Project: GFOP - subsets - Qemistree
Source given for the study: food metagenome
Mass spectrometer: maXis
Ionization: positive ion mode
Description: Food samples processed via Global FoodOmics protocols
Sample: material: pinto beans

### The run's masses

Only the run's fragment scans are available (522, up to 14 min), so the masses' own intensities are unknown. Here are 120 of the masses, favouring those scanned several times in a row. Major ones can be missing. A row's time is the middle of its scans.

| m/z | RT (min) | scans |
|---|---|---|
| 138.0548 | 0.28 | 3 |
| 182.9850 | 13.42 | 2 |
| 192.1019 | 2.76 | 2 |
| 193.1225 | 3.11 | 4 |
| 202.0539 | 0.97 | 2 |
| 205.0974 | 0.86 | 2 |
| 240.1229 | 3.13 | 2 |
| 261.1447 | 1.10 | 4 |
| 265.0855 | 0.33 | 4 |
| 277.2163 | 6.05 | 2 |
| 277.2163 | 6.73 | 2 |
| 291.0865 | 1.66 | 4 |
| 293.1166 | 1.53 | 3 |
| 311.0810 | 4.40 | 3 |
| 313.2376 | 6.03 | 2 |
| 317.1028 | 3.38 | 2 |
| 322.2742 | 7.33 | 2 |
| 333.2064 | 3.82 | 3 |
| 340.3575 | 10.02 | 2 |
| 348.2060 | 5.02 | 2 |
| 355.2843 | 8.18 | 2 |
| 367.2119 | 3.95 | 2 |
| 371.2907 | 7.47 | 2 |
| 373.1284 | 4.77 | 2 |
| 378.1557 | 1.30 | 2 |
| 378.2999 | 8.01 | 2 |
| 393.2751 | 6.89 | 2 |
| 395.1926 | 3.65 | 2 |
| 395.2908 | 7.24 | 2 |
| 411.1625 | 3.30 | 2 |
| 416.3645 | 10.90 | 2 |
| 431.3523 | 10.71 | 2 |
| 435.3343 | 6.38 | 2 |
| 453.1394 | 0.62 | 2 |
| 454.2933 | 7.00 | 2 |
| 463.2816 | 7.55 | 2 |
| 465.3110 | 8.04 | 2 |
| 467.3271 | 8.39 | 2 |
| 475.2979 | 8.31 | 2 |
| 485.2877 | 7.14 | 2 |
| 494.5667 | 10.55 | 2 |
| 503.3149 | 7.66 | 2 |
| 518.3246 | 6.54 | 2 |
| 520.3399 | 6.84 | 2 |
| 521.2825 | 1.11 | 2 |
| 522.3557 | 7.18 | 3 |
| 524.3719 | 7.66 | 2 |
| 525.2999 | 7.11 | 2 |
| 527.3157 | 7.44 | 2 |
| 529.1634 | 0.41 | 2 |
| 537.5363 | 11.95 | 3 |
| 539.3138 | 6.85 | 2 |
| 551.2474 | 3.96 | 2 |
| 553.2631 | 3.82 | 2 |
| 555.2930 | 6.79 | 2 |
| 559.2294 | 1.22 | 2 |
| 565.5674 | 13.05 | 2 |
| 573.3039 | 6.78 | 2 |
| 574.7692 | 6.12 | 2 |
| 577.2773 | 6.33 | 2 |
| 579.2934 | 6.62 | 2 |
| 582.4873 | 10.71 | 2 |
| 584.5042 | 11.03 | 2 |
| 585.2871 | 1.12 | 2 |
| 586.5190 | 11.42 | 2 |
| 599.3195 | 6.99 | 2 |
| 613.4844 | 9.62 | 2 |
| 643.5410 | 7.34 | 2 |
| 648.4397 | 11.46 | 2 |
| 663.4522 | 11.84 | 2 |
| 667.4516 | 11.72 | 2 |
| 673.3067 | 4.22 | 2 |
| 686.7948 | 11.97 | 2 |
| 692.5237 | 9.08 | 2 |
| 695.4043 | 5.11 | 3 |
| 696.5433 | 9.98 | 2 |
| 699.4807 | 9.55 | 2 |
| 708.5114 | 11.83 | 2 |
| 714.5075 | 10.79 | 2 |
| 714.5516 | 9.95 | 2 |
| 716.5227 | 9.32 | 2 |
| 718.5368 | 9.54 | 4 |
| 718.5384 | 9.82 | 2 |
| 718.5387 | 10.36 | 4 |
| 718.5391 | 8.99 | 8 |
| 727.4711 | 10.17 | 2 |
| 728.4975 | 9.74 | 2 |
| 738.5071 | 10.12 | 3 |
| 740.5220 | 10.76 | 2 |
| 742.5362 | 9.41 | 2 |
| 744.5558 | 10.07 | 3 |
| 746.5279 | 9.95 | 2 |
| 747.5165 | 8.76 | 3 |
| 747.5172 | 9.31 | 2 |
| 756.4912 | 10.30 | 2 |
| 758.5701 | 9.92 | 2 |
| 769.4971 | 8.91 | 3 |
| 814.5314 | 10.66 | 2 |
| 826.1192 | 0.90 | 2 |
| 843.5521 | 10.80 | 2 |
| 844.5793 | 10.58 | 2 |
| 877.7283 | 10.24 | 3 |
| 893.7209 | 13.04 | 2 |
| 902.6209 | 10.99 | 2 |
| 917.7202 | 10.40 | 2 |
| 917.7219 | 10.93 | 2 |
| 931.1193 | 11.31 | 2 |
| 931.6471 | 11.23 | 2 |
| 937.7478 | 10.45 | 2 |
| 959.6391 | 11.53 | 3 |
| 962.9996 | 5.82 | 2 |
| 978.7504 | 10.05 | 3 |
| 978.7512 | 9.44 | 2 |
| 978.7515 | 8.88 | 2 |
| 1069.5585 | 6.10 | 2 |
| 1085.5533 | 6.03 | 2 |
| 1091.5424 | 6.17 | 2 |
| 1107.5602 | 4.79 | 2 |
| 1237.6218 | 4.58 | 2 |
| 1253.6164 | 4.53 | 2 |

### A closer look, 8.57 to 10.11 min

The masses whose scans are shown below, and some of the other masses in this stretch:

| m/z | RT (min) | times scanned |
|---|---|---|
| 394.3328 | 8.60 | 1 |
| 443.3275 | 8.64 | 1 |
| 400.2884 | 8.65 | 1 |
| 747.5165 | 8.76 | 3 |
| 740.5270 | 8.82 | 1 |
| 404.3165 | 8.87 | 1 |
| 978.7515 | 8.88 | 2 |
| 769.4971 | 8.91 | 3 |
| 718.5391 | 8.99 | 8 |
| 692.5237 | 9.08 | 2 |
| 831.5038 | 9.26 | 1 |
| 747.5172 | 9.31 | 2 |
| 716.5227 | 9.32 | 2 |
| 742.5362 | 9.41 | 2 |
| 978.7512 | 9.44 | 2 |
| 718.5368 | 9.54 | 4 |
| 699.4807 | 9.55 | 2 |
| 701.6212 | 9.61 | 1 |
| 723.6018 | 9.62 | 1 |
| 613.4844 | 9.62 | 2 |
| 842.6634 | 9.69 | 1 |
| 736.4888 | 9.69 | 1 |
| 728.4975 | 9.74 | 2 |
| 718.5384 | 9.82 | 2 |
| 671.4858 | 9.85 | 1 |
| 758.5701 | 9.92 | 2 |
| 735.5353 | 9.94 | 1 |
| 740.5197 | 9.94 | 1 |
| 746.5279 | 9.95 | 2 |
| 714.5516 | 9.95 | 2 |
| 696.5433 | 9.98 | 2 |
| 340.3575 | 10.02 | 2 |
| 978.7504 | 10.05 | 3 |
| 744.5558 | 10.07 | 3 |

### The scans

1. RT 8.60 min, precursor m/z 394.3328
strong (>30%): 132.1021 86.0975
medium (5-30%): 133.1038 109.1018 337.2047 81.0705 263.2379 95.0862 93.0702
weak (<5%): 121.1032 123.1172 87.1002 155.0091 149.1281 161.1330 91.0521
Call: A weak lead: FA 18:2 amide of leucine, C24H43NO3, [M+H]+.
Peaks:
- m/z 81.0705 C6H9+
- m/z 93.0702 C7H9+
- m/z 95.0862 C7H11+
- m/z 109.1018 C8H13+
- m/z 132.1021 C6H14NO2+
- m/z 263.2379 C18H31O+

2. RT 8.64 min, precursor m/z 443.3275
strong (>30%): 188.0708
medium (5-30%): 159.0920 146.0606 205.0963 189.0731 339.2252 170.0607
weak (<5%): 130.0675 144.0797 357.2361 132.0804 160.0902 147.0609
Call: C27H42N2O3, seen as [M+H]+. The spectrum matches C16:0 N-Acyl Tryptophan, OC(=O)C(Cc1c[nH]c2ccccc12)NC(=O)CCCCCCCCCCCCCCC (MSI level 2). Branching and double-bond position are not determined by this spectrum. Belongs to Carboxylic acids and derivatives.
Peaks:
- m/z 132.0804 C9H10N+
- m/z 146.0606 C9H8NO+
- m/z 159.0920 C10H11N2+
- m/z 170.0607 C11H8NO+
- m/z 188.0708 C11H10NO2+

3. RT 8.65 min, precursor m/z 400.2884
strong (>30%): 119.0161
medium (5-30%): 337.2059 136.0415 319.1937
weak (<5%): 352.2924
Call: Ranked ion formulas (unconfirmed): C22H42NO3S+ 0.31.

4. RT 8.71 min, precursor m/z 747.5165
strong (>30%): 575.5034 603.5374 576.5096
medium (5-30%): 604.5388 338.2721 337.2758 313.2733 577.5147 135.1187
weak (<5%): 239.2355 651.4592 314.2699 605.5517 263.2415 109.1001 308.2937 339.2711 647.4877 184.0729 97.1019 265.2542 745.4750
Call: C40H76O10P+; most likely C40H75O10P as [M+H]+. No structure assigned.

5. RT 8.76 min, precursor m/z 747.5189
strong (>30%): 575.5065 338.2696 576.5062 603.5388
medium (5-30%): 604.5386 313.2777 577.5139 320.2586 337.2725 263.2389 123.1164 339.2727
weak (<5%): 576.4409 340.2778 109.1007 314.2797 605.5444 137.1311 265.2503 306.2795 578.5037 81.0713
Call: Best ion formula, uncertain: C40H76O10P+. This ion alone may not settle the call.

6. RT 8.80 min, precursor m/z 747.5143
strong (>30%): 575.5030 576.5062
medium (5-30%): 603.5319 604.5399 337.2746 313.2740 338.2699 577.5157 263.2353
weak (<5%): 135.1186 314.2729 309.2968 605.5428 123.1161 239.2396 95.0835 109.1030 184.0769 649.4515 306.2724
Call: Best ion formula, uncertain: C40H76O10P+.
Peaks:
- m/z 313.2740 C19H37O3+
- m/z 337.2746 C21H37O3+
- m/z 575.5030 C37H67O4+

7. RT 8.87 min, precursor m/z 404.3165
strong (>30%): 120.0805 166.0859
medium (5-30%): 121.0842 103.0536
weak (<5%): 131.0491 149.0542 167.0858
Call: C25H41NO3, seen as [M+H]+. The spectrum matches Phe-C16:0, CCCCCCCCCCCCCCCC(=O)NC(Cc1ccccc1)C(=O)O (MSI level 2). The spectrum does not separate it from FA 16:0 amide of phenylalanine.
Peaks:
- m/z 103.0536 C8H7+
- m/z 120.0805 C8H10N+
- m/z 131.0491 C9H7O+
- m/z 166.0859 C9H12NO2+
- m/z 167.0858 C13H11+

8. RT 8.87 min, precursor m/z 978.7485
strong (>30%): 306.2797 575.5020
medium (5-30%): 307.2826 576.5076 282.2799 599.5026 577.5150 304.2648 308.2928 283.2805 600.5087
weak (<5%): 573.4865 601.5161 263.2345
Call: C57H105NO9P+; most likely C57H104NO9P as [M+H]+. No structure assigned. Class: Glycerophospholipids.
Peaks:
- m/z 282.2799 C18H36NO+
- m/z 304.2648 C20H34NO+
- m/z 306.2797 C20H36NO+
- m/z 575.5020 C37H67O4+
- m/z 599.5026 C39H67O4+

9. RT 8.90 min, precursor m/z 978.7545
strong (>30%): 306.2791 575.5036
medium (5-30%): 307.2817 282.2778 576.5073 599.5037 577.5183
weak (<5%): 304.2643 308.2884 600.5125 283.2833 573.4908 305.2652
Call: C57H105NO9P+; most likely C57H104NO9P as [M+H]+. No structure assigned. Class: Glycerophospholipids.
Peaks:
- m/z 304.2643 C20H34NO+
- m/z 306.2791 C20H36NO+
- m/z 575.5036 C37H67O4+
- m/z 577.5183 C37H69O4+
- m/z 599.5037 C39H67O4+

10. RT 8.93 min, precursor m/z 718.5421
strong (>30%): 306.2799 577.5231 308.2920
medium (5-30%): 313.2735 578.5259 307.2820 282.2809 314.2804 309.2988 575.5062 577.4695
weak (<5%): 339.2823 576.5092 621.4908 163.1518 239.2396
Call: Probably PE 34:1, C39H76NO8P, as [M+H]+.
Peaks:
- m/z 306.2799 C20H36NO+
- m/z 313.2735 C19H37O3+

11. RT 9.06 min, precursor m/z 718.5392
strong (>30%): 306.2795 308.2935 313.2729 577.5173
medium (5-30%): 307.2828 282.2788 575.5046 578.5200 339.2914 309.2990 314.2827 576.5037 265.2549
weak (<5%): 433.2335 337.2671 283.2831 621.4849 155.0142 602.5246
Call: PE 34:1, C39H76NO8P, [M+H]+; phosphatidylethanolamine by its class-specific fragments. Only the total of carbons and double bonds is known.
Peaks:
- m/z 282.2788 C18H36NO+
- m/z 306.2795 C20H36NO+
- m/z 313.2729 C19H37O3+
- m/z 575.5046 C37H67O4+
- m/z 577.5173 C37H69O4+

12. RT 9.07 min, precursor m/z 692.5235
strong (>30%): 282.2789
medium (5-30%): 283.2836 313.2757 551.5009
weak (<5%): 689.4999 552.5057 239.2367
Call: Tentatively LNAPE 16:0/N-16:0, CCCCCCCCCCCCCCCC(=O)NCCOP(=O)(O)OCC(O)COC(=O)CCCCCCCCCCCCCCC or a related isomer (C37H74NO8P, [M+H]+). Class: Glycerophospholipids. This scan alone may not settle the call.
Peaks:
- m/z 282.2789 C18H36NO+
- m/z 313.2757 C22H35N+•

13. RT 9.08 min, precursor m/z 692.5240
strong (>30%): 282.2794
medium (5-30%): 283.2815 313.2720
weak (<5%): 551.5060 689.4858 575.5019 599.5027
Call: Tentatively LNAPE 16:0/N-16:0, CCCCCCCCCCCCCCCC(=O)NCCOP(=O)(O)OCC(O)COC(=O)CCCCCCCCCCCCCCC or a related isomer (C37H74NO8P, [M+H]+). Class: Glycerophospholipids.
Peaks:
- m/z 282.2794 C18H36NO+

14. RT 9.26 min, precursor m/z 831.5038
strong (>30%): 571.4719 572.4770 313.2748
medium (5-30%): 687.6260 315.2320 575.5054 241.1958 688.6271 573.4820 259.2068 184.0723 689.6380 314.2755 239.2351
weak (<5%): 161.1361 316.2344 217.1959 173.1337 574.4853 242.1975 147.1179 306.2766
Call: C43H76O13P+; most likely C43H75O13P as [M+H]+. No structure assigned. Class: Glycerophospholipids.
Peaks:
- m/z 217.1959 C16H25+
- m/z 241.1958 C18H25+
- m/z 259.2068 C18H27O+
- m/z 313.2748 C19H37O3+
- m/z 315.2320 C21H31O2+
- m/z 571.4719 C37H63O4+
- m/z 575.5054 C37H67O4+

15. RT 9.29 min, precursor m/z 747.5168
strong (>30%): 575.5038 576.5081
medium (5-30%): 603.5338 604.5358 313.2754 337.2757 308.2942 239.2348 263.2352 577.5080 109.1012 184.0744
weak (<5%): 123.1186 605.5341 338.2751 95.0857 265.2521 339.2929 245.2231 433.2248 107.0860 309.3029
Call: C40H76O10P+; most likely C40H75O10P as [M+H]+. No structure assigned. Class: Glycerophospholipids.
Peaks:
- m/z 95.0857 C7H11+
- m/z 109.1012 C8H13+
- m/z 575.5038 C37H67O4+
- m/z 603.5338 C39H71O4+
- m/z 605.5341 C35H73O7+

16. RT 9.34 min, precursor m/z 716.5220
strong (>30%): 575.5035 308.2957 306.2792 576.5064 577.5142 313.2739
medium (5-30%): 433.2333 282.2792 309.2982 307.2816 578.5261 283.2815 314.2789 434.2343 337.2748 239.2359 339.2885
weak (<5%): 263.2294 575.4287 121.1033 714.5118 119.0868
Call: PE 34:2, C39H74NO8P, [M+H]+; phosphatidylethanolamine by its class-specific fragments. Only the total of carbons and double bonds is known.
Peaks:
- m/z 282.2792 C18H36NO+
- m/z 306.2792 C20H36NO+
- m/z 308.2957 C20H38NO+
- m/z 313.2739 C19H37O3+
- m/z 337.2748 C21H37O3+
- m/z 339.2885 C21H39O3+
- m/z 575.5035 C37H67O4+

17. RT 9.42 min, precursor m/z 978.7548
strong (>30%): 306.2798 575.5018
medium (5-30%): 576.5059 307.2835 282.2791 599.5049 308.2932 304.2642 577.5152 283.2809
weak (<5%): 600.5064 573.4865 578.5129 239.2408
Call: C57H105NO9P+; most likely C57H104NO9P as [M+H]+. No structure assigned. Class: Glycerophospholipids.
Peaks:
- m/z 282.2791 C18H36NO+
- m/z 304.2642 C20H34NO+
- m/z 306.2798 C20H36NO+
- m/z 575.5018 C37H67O4+
- m/z 599.5049 C39H67O4+

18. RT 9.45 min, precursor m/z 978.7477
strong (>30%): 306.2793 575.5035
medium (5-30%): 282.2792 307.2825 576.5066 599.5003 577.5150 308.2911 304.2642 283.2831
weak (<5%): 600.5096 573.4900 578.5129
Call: C57H105NO9P+; most likely C57H104NO9P as [M+H]+. No structure assigned. Class: Glycerophospholipids.
Peaks:
- m/z 282.2792 C18H36NO+
- m/z 304.2642 C20H34NO+
- m/z 306.2793 C20H36NO+
- m/z 575.5035 C37H67O4+
- m/z 600.5096 C35H71NO4P+

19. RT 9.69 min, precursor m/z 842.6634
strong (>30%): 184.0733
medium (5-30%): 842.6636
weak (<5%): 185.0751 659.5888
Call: Fragments are those of a phosphatidylcholine. Mass fits PC 40:2, C48H92NO8P, as [M+H]+. Only the total of carbons and double bonds is known.
Peaks:
- m/z 184.0733 C5H15NO4P+
- m/z 842.6636 precursor

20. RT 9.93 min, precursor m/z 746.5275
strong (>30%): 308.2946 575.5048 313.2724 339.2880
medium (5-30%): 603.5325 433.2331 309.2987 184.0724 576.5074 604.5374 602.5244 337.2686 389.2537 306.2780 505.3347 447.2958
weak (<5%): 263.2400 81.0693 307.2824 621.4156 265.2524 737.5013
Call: Best ion formula, uncertain: C36H76NO14+. The call may need more than this one scan.

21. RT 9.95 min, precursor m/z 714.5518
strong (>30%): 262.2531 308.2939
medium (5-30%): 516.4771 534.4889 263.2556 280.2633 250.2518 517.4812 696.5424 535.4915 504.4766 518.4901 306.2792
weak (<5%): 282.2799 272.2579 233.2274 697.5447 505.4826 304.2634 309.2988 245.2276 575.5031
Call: Probably HexCer 34:2;O3, C40H75NO9, as [M+H]+.
Peaks:
- m/z 233.2274 C17H29+
- m/z 262.2531 C18H32N+
- m/z 272.2579 C16H34NO2+
- m/z 280.2633 C18H34NO+
- m/z 282.2799 C18H36NO+
- m/z 306.2792 C20H36NO+
- m/z 308.2939 C20H38NO+
- m/z 504.4766 C33H62NO2+
- m/z 516.4771 C34H62NO2+
- m/z 534.4889 C34H64NO3+
- m/z 696.5424 C40H74NO8+ (loss of H2O)

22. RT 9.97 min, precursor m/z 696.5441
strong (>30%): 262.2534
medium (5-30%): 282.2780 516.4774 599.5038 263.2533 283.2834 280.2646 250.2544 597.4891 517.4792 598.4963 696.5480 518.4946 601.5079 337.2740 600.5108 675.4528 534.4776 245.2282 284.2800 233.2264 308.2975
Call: Appears at about the same time as scan 21, and the two masses fit one molecule, C40H75NO9, as [M+H]+ there and [M+H-H2O]+ here. That would make the ion C40H74NO8+.
Peaks:
- m/z 233.2264 C17H29+
- m/z 262.2534 C18H32N+
- m/z 280.2646 C18H34NO+
- m/z 337.2740 C21H37O3+
- m/z 516.4774 C34H62NO2+
- m/z 518.4946 C34H64NO2+
- m/z 597.4891 C39H65O4+
- m/z 599.5038 C39H67O4+
- m/z 696.5480 precursor

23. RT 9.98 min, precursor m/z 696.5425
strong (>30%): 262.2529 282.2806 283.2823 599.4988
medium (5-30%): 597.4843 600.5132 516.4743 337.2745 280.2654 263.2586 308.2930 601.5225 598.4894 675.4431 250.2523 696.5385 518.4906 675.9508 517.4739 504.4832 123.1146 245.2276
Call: Appears at about the same time as scan 21, and together they fit one molecule, C40H75NO9, as [M+H]+ there and [M+H-H2O]+ here. That would make the ion C40H74NO8+.

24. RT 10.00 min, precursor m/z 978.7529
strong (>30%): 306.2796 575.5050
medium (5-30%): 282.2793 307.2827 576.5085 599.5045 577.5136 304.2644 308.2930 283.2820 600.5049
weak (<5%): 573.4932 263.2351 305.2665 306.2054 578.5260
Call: C57H105NO9P+; most likely C57H104NO9P as [M+H]+. No structure assigned. Class: Glycerophospholipids.
Peaks:
- m/z 282.2793 C18H36NO+
- m/z 304.2644 C20H34NO+
- m/z 306.2796 C20H36NO+
- m/z 575.5050 C37H67O4+
- m/z 599.5045 C39H67O4+

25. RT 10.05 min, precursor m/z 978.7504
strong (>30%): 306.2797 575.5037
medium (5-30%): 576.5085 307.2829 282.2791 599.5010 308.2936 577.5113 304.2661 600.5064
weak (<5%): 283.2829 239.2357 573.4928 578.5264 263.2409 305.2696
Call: C57H105NO9P+; most likely C57H104NO9P as [M+H]+. No structure assigned. Class: Glycerophospholipids.
Peaks:
- m/z 282.2791 C18H36NO+
- m/z 306.2797 C20H36NO+
- m/z 575.5037 C37H67O4+

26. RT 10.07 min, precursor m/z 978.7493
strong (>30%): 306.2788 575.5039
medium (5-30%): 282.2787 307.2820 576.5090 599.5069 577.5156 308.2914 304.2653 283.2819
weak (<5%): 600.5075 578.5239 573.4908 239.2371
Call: C57H105NO9P+; most likely C57H104NO9P as [M+H]+. No structure assigned.
Peaks:
- m/z 282.2787 C18H36NO+
- m/z 306.2788 C20H36NO+
- m/z 575.5039 C37H67O4+

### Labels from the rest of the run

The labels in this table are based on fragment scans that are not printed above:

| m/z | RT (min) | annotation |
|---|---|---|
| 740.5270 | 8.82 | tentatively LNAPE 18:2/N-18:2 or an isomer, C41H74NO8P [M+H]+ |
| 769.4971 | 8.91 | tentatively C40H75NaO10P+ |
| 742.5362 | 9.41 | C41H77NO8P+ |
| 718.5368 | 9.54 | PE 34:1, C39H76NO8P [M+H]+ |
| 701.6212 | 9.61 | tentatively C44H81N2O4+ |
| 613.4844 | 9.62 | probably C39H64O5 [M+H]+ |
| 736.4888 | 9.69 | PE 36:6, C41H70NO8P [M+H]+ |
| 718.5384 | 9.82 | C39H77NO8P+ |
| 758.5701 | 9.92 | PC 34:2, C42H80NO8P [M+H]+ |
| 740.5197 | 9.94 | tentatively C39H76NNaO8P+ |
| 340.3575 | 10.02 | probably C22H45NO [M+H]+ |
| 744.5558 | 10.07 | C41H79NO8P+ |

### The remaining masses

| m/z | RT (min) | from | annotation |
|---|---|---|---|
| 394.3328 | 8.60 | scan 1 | tentatively FA 18:2 amide of leucine, C24H43NO3 [M+H]+ |
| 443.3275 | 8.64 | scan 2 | putatively C16:0 N-Acyl Tryptophan or an isomer, C27H42N2O3 [M+H]+ |
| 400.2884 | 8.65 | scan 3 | no label |
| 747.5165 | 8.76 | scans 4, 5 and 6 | probably C40H75O10P [M+H]+ |
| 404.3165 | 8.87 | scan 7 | putatively Phe-C16:0 or an isomer, C25H41NO3 [M+H]+ |
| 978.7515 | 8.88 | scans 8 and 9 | probably C57H104NO9P [M+H]+ |
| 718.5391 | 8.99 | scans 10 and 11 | likely PE 34:1, C39H76NO8P [M+H]+ |
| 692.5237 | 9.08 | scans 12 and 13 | tentatively LNAPE 16:0/N-16:0 or an isomer, C37H74NO8P [M+H]+ |
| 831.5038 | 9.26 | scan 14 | probably C43H75O13P [M+H]+ |
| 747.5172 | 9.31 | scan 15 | probably C40H75O10P [M+H]+ |
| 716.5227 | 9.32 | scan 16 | PE 34:2, C39H74NO8P [M+H]+ |
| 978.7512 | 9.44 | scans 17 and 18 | probably C57H104NO9P [M+H]+ |
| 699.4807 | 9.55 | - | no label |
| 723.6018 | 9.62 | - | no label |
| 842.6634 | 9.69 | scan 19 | PC 40:2, C48H92NO8P [M+H]+ |
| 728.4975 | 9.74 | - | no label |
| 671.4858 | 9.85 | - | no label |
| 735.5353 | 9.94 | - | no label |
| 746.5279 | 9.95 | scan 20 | tentatively C36H76NO14+ |
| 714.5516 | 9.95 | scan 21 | likely HexCer 34:2;O3, C40H75NO9 [M+H]+ |
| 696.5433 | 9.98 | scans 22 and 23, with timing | probably [M+H-H2O]+ of the molecule that gives 714.5516 (likely HexCer 34:2;O3) |
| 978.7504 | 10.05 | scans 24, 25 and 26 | probably C57H104NO9P [M+H]+ |

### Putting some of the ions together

- At 9.95 min, 2 masses probably come from one molecule, likely HexCer 34:2;O3 (C40H75NO9): 714.5516 [M+H]+ and 696.5433 [M+H-H2O]+.